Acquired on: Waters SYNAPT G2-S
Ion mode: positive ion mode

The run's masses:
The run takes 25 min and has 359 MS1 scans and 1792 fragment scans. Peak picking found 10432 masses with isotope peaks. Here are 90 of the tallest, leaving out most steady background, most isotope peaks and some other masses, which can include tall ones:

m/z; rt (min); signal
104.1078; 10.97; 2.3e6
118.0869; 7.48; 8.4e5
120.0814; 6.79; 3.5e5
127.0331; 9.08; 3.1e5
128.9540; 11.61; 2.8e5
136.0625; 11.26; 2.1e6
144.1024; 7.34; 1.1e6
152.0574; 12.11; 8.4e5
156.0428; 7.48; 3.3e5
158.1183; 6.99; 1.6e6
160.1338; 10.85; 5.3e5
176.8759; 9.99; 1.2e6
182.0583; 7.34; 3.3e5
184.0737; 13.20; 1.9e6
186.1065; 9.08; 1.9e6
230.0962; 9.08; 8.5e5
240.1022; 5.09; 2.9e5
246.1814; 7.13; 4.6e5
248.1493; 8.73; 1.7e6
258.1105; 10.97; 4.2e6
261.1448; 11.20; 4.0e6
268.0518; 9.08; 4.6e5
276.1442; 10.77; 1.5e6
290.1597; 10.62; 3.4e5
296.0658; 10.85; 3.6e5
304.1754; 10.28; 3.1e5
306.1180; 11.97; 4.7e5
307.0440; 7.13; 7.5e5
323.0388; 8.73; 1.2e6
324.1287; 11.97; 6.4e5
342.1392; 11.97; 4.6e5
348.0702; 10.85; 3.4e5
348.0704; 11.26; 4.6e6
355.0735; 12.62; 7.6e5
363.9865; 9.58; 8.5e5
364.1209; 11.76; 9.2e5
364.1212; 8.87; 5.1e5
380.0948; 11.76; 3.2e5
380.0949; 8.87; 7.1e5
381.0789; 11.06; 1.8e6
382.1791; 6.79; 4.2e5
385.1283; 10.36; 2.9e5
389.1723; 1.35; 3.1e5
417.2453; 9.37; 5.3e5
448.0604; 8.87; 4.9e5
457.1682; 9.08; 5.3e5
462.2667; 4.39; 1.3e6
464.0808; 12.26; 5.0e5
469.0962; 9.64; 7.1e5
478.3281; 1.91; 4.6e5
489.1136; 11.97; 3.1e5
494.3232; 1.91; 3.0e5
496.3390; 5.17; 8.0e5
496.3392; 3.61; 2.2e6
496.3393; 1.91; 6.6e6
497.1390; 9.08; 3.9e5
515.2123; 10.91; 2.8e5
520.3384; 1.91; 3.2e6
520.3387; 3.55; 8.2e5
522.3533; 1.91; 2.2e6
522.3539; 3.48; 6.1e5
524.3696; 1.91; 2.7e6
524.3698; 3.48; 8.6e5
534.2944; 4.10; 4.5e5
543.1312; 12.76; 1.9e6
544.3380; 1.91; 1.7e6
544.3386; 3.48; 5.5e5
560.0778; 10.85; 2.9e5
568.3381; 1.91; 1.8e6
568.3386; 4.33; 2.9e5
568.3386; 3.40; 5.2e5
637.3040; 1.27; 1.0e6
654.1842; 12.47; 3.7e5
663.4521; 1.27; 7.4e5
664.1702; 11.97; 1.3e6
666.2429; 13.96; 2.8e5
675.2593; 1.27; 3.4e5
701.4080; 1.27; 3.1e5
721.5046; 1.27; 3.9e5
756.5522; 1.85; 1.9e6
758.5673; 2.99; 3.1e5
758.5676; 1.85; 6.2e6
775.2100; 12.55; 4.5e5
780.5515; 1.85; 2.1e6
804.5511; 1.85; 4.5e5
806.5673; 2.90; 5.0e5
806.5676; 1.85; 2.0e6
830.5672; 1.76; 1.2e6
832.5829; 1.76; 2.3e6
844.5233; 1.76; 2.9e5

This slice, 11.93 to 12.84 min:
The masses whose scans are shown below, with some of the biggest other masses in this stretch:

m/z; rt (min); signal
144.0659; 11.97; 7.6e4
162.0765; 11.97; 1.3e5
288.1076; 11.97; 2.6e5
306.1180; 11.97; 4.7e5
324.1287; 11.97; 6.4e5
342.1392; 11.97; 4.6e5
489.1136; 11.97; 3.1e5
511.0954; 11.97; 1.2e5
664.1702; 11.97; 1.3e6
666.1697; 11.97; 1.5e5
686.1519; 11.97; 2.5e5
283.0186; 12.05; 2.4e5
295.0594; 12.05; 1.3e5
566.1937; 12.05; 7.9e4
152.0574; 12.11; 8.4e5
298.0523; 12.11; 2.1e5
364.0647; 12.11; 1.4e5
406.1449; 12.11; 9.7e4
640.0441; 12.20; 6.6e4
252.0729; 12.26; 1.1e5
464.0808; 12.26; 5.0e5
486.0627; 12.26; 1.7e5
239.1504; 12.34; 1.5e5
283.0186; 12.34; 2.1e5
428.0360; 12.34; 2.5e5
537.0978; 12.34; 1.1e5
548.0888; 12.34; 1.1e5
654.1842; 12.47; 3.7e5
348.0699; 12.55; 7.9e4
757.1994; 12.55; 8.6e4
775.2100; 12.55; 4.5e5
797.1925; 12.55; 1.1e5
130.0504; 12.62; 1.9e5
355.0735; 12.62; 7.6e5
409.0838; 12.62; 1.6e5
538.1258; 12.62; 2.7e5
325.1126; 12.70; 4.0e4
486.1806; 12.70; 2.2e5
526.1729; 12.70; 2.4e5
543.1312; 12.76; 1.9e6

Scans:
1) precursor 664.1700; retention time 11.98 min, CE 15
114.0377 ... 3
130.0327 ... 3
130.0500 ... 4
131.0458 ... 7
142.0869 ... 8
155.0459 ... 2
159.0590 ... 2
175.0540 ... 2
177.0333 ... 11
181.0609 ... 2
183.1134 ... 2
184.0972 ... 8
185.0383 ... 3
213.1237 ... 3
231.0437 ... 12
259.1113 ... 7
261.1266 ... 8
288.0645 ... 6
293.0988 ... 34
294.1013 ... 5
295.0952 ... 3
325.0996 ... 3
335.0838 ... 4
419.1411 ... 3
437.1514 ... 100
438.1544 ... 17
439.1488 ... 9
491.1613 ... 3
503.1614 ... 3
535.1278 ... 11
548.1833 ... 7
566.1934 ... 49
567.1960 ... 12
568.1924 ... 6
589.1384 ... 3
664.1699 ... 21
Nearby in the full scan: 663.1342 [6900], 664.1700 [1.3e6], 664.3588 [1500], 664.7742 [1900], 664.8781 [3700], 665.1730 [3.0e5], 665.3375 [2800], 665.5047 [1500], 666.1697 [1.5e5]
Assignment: No annotation.

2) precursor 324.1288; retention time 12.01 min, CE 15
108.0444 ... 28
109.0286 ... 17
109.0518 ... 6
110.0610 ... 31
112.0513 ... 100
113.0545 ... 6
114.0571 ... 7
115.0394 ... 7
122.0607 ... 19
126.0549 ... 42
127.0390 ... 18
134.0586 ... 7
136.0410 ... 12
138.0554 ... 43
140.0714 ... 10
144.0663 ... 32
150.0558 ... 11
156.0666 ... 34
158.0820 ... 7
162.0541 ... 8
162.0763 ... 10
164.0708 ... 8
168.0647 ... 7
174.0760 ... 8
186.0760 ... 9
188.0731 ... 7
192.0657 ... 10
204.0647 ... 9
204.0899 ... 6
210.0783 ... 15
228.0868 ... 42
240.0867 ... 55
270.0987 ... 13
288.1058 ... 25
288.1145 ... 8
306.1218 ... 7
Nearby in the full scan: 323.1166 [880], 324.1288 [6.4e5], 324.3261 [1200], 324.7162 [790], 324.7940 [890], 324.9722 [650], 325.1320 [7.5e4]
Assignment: The ion is C12H22NO9+. (p = 0.97).
Peak assignments:
- 108.0444 = C6H6NO+
- 109.0286 = C6H5O2+
- 110.0610 = C6H8NO+
- 115.0394 = C5H7O3+
- 122.0607 = C7H8NO+
- 126.0549 = C6H8NO2+
- 127.0390 = C6H7O3+
- 136.0410 = C7H6NO2+
- 138.0554 = C7H8NO2+
- 140.0714 = C7H10NO2+
- 144.0663 = C6H10NO3+
- 150.0558 = C8H8NO2+
- 156.0666 = C7H10NO3+
- 158.0820 = C7H12NO3+
- 162.0763 = C6H12NO4+
- 164.0708 = C9H10NO2+
- 174.0760 = C7H12NO4+
- 186.0760 = C8H12NO4+
- 192.0657 = C10H10NO3+
- 228.0868 = C10H14NO5+
- 240.0867 = C11H14NO5+
- 270.0987 = C12H16NO6+ loss of 3 H2O

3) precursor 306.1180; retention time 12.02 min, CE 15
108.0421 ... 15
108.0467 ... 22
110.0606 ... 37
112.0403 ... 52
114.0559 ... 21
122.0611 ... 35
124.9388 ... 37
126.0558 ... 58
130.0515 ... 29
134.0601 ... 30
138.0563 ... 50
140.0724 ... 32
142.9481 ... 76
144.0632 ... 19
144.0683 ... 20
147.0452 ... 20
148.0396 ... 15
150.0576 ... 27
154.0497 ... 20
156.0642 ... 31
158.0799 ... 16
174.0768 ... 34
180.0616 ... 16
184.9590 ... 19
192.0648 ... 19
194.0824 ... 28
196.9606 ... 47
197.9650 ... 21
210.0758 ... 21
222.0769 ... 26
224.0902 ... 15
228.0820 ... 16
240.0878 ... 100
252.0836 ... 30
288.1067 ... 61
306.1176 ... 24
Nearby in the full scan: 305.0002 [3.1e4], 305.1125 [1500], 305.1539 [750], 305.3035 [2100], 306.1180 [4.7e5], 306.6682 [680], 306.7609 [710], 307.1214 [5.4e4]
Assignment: Elutes with scan 2, and together they fit one molecule, C12H21NO9, as [M+H]+ there and [M+H-H2O]+ here. That would make the ion C12H20NO8+.
Peak assignments:
- 110.0606 = C6H8NO+
- 112.0403 = C5H6NO2+
- 114.0559 = C5H8NO2+
- 122.0611 = C7H8NO+
- 126.0558 = C6H8NO2+
- 134.0601 = C8H8NO+
- 138.0563 = C7H8NO2+
- 147.0452 = C9H7O2+
- 148.0396 = C8H6NO2+
- 154.0497 = C7H8NO3+
- 174.0768 = C7H12NO4+
- 194.0824 = C10H12NO3+
- 222.0769 = C11H12NO4+
- 240.0878 = C11H14NO5+
- 306.1176 = C12H20NO8+ precursor

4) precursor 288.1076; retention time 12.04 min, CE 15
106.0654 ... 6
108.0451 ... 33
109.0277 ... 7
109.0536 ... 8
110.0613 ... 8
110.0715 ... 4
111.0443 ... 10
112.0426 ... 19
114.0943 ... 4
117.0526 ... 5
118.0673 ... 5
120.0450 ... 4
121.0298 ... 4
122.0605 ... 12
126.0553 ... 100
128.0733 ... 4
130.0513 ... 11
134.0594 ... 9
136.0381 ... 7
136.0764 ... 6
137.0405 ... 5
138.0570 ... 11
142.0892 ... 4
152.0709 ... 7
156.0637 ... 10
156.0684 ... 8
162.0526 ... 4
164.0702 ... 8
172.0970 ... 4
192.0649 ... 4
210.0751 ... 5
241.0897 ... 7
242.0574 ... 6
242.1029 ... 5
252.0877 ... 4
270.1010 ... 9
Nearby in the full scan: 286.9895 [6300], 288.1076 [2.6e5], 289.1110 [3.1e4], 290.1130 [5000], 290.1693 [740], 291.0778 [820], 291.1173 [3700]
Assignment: Appears at about the same time as scan 2, and together they fit one molecule, C12H21NO9, as [M+H]+ there and [M+H-2H2O]+ here. The ion is then C12H18NO7+.
Peak assignments:
- 106.0654 = C7H8N+
- 108.0451 = C6H6NO+
- 110.0613 = C6H8NO+
- 111.0443 = C6H7O2+
- 120.0450 = C7H6NO+
- 121.0298 = C7H5O2+
- 122.0605 = C7H8NO+
- 126.0553 = C6H8NO2+
- 130.0513 = C5H8NO3+
- 136.0764 = C8H10NO+
- 152.0709 = C8H10NO2+
- 242.1029 = C11H16NO5+ loss of CH2O2

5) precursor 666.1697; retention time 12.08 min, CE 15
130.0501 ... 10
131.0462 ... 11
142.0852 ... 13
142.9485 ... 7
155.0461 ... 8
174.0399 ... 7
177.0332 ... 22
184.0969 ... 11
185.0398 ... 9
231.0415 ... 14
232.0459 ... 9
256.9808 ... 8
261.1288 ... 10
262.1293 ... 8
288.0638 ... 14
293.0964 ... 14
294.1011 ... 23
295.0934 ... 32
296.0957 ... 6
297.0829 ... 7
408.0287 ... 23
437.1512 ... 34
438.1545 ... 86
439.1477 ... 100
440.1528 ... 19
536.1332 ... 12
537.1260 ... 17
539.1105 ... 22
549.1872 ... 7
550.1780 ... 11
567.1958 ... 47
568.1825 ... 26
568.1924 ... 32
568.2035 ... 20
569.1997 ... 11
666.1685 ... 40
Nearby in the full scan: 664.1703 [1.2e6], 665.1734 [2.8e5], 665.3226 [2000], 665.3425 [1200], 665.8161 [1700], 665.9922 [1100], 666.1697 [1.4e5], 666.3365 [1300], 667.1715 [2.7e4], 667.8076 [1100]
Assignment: Small ions: 155.0461 C6H7N2O3+, 130.0501 C5H8NO3+.

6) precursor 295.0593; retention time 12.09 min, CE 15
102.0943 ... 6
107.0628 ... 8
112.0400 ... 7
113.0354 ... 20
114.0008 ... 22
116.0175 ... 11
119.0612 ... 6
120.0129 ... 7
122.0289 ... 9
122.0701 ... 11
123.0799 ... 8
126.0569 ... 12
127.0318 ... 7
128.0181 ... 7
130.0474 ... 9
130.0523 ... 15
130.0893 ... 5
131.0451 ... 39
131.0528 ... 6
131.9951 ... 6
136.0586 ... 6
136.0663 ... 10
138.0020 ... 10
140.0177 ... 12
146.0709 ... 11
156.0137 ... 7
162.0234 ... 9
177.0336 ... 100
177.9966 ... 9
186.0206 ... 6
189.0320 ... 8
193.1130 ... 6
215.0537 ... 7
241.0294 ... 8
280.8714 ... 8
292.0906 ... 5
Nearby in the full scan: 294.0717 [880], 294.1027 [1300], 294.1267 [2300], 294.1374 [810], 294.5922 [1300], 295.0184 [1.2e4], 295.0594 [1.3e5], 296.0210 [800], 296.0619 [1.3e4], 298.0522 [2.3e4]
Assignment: Small ions: 119.0612 C7H7N2+, 113.0354 C4H5N2O2+, 112.0400 C5H6NO2+.

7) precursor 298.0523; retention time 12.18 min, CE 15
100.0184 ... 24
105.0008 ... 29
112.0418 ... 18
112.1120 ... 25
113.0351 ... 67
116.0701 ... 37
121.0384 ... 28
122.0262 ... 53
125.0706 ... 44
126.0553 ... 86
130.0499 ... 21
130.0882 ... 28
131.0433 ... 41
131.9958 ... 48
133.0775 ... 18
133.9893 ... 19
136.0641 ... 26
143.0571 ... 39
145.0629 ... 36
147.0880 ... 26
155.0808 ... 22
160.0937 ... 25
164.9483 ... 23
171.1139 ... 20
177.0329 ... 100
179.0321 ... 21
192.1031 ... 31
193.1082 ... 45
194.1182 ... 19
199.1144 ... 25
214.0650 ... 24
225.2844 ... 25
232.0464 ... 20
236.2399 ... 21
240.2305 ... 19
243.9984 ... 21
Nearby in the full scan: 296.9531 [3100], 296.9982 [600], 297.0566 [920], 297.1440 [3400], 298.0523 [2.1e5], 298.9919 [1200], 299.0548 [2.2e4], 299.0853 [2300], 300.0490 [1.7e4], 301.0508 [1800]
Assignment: Tentative composition C8H16N3O5S2+. The call may need more than this one scan.

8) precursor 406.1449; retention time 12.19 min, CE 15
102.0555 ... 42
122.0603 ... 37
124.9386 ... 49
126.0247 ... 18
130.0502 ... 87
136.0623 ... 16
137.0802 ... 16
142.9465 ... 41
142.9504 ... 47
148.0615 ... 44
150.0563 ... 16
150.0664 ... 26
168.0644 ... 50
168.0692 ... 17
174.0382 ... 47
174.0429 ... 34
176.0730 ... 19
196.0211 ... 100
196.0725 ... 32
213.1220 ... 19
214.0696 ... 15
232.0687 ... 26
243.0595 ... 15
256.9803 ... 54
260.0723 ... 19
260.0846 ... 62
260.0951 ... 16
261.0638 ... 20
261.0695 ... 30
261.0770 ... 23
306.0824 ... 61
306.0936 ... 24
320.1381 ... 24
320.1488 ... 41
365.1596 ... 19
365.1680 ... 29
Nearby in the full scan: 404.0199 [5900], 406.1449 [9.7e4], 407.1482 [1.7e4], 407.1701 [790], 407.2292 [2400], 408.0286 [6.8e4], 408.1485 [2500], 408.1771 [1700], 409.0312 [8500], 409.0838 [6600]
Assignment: Tentative composition C15H24N3O10+. (p = 0.54).
Peak assignments:
- 102.0555 = C4H8NO2+
- 122.0603 = C7H8NO+
- 130.0502 = C5H8NO3+
- 148.0615 = C5H10NO4+
- 150.0563 = C8H8NO2+
- 150.0664 = C7H8N3O+
- 168.0692 = C11H8N2+•
- 174.0429 = C9H6N2O2+•
- 196.0211 = C3H6N3O7+
- 196.0725 = C8H10N3O3+
- 261.0638 = C13H11NO5+•
- 261.0770 = C14H13O5+
- 306.0824 = C11H16NO9+
- 306.0936 = C10H16N3O8+

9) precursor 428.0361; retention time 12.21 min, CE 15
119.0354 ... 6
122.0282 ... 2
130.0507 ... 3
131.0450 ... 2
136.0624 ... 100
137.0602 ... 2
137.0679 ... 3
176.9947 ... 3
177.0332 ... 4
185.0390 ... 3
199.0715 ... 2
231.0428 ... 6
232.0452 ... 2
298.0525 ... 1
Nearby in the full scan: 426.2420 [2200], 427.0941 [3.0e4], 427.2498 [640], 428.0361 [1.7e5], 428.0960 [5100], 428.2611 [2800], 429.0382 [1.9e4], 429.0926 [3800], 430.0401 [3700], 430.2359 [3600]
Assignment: The ion is C10H16N5O10P2+. (p = 1.00). Likely class: Purine nucleotides.
Peak assignments:
- 136.0624 = C5H6N5+

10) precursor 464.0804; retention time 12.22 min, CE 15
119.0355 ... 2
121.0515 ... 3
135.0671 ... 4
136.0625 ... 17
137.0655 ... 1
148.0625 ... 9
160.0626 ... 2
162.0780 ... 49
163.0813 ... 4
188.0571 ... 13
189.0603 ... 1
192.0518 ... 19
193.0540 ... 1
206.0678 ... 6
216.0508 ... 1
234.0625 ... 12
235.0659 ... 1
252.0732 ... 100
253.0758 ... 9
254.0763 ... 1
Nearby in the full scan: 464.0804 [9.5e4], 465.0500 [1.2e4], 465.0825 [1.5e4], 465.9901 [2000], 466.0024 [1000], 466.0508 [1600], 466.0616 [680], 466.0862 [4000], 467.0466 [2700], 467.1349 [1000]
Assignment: [M+H]+ of 2-[[9-[(2S,3S,4R,5R)-3,4-dihydroxy-5-(phosphonooxymethyl)oxolan-2-yl]purin-6-yl]amino]butanedioic acid (C14H18N5O11P); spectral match. O=C(O)CC(Nc1ncnc2c1ncn2C1OC(COP(=O)(O)O)C(O)C1O)C(=O)O. (Purine nucleotides).
Peak assignments:
- 121.0515 = C5H5N4+
- 135.0671 = C6H7N4+
- 136.0625 = C5H6N5+ protonated adenine
- 148.0625 = C6H6N5+
- 160.0626 = C7H6N5+
- 162.0780 = C7H8N5+

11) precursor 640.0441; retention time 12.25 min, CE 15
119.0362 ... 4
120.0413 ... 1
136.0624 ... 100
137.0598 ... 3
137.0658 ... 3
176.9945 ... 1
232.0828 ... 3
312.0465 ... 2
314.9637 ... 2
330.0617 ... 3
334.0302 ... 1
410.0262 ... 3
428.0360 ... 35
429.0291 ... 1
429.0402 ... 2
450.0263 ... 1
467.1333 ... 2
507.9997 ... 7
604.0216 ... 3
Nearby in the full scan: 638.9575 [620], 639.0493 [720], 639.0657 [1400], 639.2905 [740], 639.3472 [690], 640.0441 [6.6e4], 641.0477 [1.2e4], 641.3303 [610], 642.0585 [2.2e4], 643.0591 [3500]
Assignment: [M+H]+ of C15H24N5O17P3; a weak lead is Nc1ncnc2c1ncn2C1OC(COP(=O)(O)OP(=O)(O)OCC(O)C(O)C(O)C=O)C(O)C1OP(=O)(O)O or something close to it. (p = 0.52). Likely class: Purine nucleotides.
Peak assignments:
- 119.0362 = C5H3N4+
- 136.0624 = C5H6N5+
Ranked candidates for C15H24N5O17P3 [M+H]+:
- Nc1ncnc2c1ncn2C1OC(COP(=O)(O)OP(=O)(O)OCC(O)C(O)C(O)C=O)C(O)C1OP(=O)(O)O, p=0.13
- Nc1ncnc2c1ncn2C1OC(COP(=O)(O)OP(=O)(O)OCC2OC(O)C(O)C2O)C(O)C1OP(=O)(O)O, p=0.05
- ADP-ribose 2'-phosphate, Nc1ncnc2c1ncn2C1OC(COP(=O)(O)OP(=O)(O)OC2OC(CO)C(O)C2O)C(O)C1OP(=O)(O)O, p=0.03
- other, p=0.79

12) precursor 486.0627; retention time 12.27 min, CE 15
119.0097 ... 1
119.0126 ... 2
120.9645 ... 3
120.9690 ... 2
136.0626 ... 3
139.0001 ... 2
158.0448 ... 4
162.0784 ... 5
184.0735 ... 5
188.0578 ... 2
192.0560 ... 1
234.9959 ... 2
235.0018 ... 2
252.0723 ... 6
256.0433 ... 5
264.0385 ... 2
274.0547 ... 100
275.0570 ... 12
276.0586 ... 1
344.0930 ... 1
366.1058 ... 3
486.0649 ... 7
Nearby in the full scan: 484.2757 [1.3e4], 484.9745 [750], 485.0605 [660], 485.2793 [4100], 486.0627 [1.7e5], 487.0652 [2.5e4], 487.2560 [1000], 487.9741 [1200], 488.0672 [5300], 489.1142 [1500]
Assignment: Comes out with scan 10, and together they fit one molecule, C14H18N5O11P, as [M+H]+ there and [M+Na]+ here. From this scan alone: [M+Na]+ of C14H18N5O11P, probably N(6)-(1,2-dicarboxyethyl)-AMP, O=C(O)CC(Nc1ncnc2c1ncn2C1OC(COP(=O)(O)O)C(O)C1O)C(=O)O. (p = 0.78). Likely class: Purine nucleotides.
Ranked candidates for C14H18N5O11P [M+Na]+:
- N(6)-(1,2-dicarboxyethyl)-AMP, O=C(O)CC(Nc1ncnc2c1ncn2C1OC(COP(=O)(O)O)C(O)C1O)C(=O)O, p=0.78
- other, p=0.22

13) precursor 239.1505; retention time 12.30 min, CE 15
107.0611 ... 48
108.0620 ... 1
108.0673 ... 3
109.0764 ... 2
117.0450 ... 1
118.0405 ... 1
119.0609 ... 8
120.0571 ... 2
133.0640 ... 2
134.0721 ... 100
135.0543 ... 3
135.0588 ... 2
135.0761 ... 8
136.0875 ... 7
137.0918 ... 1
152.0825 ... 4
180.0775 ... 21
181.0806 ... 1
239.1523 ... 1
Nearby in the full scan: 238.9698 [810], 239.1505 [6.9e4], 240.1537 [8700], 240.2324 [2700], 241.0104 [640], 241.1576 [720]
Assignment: Candidate ion formulas, none certain: C11H19N4O2+ 0.28. Neutral losses: C3H9N to 180.0775. Small ions: 136.0875 C7H10N3+, 119.0609 C7H7N2+, 107.0611 C6H7N2+.

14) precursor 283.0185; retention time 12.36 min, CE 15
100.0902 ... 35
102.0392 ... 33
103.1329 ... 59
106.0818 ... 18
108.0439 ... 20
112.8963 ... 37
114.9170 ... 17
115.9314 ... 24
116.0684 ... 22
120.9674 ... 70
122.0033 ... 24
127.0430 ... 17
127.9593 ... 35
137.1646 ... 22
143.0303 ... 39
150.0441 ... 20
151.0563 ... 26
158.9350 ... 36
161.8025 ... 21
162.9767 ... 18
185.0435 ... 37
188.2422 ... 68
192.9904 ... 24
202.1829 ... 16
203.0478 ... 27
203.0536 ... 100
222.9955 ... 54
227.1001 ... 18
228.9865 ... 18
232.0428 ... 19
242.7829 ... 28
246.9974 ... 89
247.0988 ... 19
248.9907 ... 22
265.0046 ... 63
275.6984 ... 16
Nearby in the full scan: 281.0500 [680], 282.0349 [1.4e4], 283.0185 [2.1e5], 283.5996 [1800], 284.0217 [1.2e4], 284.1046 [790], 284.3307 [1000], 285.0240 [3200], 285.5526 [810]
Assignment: Tentative composition C6H13NaO9P+. Some main peaks are unassigned, so the spectrum may be mixed.

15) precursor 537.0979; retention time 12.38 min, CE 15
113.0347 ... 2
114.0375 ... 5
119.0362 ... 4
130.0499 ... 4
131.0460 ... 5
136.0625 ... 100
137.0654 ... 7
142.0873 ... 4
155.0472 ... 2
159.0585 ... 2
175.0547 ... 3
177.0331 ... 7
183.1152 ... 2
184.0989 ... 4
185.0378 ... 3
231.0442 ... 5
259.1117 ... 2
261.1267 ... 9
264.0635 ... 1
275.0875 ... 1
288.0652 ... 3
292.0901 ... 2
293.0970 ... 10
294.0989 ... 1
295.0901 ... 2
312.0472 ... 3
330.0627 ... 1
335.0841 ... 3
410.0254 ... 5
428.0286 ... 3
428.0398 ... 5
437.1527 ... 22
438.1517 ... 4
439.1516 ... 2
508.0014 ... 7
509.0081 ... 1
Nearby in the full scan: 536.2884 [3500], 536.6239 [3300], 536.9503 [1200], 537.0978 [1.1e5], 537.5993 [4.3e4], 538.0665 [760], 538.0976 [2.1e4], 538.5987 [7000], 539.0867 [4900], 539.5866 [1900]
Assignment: Not annotated.

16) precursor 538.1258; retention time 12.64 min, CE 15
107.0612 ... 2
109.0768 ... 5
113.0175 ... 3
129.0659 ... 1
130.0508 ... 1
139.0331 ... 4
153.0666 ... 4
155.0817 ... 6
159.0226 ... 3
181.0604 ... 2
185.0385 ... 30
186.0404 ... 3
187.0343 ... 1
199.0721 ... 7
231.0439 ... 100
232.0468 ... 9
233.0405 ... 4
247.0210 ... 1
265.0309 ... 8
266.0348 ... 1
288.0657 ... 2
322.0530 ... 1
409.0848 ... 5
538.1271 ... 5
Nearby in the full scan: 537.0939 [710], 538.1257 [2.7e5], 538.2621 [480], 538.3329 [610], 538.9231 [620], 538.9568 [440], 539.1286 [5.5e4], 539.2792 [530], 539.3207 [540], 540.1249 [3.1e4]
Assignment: Ion C18H28N5O10S2+, likely [M+H]+ of C18H27N5O10S2; structure open. (p = 0.94). Likely class: Carboxylic acids and derivatives.
Peak assignments:
- 109.0768 = C6H9N2+
- 139.0331 = C6H7N2S+
- 155.0817 = C7H11N2O2+
- 185.0385 = C7H9N2O2S+
- 199.0721 = C8H11N2O4+
- 265.0309 = C7H9N2O9+
- 538.1271 = C18H28N5O10S2+ precursor

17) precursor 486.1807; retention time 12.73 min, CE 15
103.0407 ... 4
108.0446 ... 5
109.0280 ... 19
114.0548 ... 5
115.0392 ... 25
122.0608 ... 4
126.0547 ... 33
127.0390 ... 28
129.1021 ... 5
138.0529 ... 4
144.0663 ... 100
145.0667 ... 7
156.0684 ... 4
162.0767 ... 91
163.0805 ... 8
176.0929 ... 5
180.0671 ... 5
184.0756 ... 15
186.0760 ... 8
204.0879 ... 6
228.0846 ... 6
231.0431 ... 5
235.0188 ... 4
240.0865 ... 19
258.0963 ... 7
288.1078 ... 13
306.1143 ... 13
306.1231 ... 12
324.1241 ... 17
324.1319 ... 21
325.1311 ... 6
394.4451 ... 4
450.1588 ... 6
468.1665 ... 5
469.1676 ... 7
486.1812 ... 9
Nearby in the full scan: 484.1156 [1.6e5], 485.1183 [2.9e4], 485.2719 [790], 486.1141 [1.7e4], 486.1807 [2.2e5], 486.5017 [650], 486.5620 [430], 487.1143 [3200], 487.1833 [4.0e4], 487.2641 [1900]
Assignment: The ion is C18H32NO14+. (p = 0.98).
Peak assignments:
- 108.0446 = C6H6NO+
- 109.0280 = C6H5O2+
- 114.0548 = C5H8NO2+
- 115.0392 = C5H7O3+
- 126.0547 = C6H8NO2+
- 127.0390 = C6H7O3+
- 144.0663 = C6H10NO3+
- 162.0767 = C6H12NO4+
- 176.0929 = C7H14NO4+
- 180.0671 = C9H10NO3+
- 184.0756 = C12H10NO+
- 204.0879 = C8H14NO5+
- 288.1078 = C12H18NO7+
- 324.1319 = C12H22NO9+
- 325.1311 = C16H21O7+
- 486.1812 = C18H32NO14+ precursor

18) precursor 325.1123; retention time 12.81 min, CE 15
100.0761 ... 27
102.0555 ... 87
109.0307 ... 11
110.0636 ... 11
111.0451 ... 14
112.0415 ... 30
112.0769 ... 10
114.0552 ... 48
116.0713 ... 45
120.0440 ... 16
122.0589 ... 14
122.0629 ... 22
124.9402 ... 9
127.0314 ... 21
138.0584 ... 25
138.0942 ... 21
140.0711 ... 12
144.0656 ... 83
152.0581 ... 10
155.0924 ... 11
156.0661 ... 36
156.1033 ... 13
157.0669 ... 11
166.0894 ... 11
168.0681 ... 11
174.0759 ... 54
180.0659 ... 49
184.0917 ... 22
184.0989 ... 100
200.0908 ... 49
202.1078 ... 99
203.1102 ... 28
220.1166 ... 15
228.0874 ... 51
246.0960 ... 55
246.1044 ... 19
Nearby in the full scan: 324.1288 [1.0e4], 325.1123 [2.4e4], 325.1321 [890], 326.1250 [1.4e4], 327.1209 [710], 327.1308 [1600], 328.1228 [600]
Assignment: Small ions: 144.0656 C6H10NO3+, 116.0713 C5H10NO2+, 114.0552 C5H8NO2+, 112.0769 C6H10NO+, 111.0451 C6H7O2+, 102.0555 C4H8NO2+.

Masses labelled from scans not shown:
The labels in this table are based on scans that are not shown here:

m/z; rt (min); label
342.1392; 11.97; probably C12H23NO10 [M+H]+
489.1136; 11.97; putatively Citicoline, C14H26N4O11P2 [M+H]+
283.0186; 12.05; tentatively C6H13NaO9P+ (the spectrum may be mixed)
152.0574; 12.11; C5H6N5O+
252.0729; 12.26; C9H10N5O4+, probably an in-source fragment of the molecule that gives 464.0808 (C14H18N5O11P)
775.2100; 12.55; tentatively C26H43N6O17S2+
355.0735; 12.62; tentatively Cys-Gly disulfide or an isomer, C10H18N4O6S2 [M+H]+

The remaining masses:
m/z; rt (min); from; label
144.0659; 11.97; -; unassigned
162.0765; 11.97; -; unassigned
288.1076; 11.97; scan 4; C12H18NO7+
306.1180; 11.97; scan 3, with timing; probably [M+H-2H2O]+ of the molecule that gives 342.1392 (C12H23NO10)
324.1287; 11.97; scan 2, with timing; probably [M+H-H2O]+ of the molecule that gives 342.1392 (C12H23NO10)
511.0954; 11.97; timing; probably [M+Na]+ of the molecule that gives 489.1136 (putatively Citicoline)
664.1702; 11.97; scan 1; unassigned
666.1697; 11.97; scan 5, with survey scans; probably an isotope peak of 664.1702
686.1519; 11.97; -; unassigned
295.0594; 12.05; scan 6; unassigned
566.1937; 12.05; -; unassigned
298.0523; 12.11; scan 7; tentatively C8H16N3O5S2+
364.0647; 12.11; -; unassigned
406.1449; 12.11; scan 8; tentatively C15H24N3O10+
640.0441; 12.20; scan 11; tentatively Nc1ncnc2c1ncn2C1OC(COP(=O)(O)OP(=O)(O)OCC(O)C(O)C(O)C=O)C(O)C1OP(=O)(O)O or an isomer, C15H24N5O17P3 [M+H]+
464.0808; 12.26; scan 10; putatively 2-[[9-[(2S,3S,4R,5R)-3,4-dihydroxy-5-(phosphonooxymethyl)oxolan-2-yl]purin-6-yl]amino]butanedioic acid, C14H18N5O11P [M+H]+
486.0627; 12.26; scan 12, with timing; likely N(6)-(1,2-dicarboxyethyl)-AMP, C14H18N5O11P [M+Na]+, though it may just be [M+Na]+ of the molecule that gives 464.0808 (C14H18N5O11P)
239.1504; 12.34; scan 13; unassigned
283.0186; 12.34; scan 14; tentatively C6H13NaO9P+ (the spectrum may be mixed)
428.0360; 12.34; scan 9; C10H16N5O10P2+
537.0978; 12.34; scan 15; unassigned
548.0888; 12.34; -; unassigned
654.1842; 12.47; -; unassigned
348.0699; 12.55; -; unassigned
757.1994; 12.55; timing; probably [M+H-H2O]+ of the molecule that gives 775.2100 (tentatively C26H42N6O17S2)
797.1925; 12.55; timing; probably [M+Na]+ of the molecule that gives 775.2100 (tentatively C26H42N6O17S2)
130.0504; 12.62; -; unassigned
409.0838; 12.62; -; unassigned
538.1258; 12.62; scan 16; probably C18H27N5O10S2 [M+H]+
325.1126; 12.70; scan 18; unassigned
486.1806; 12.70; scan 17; C18H32NO14+
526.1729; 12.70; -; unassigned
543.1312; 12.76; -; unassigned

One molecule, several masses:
- At 11.97 min, 2 masses probably come from one molecule, putatively Citicoline (C14H26N4O11P2): 489.1136 [M+H]+ and 511.0954 [M+Na]+.
- At 11.97 min, 3 masses probably come from one molecule, C12H23NO10: 342.1392 [M+H]+, 324.1287 [M+H-H2O]+ and 306.1180 [M+H-2H2O]+.
- At 12.26 min, 2 masses probably come from one molecule, putatively 2-[[9-[(2S,3S,4R,5R)-3,4-dihydroxy-5-(phosphonooxymethyl)oxolan-2-yl]purin-6-yl]amino]butanedioic acid (C14H18N5O11P): 464.0808 [M+H]+ and 252.0729 fragment.
- At 12.55 min, 3 masses probably come from one molecule, C26H42N6O17S2: 775.2100 [M+H]+, 797.1925 [M+Na]+ and 757.1994 [M+H-H2O]+.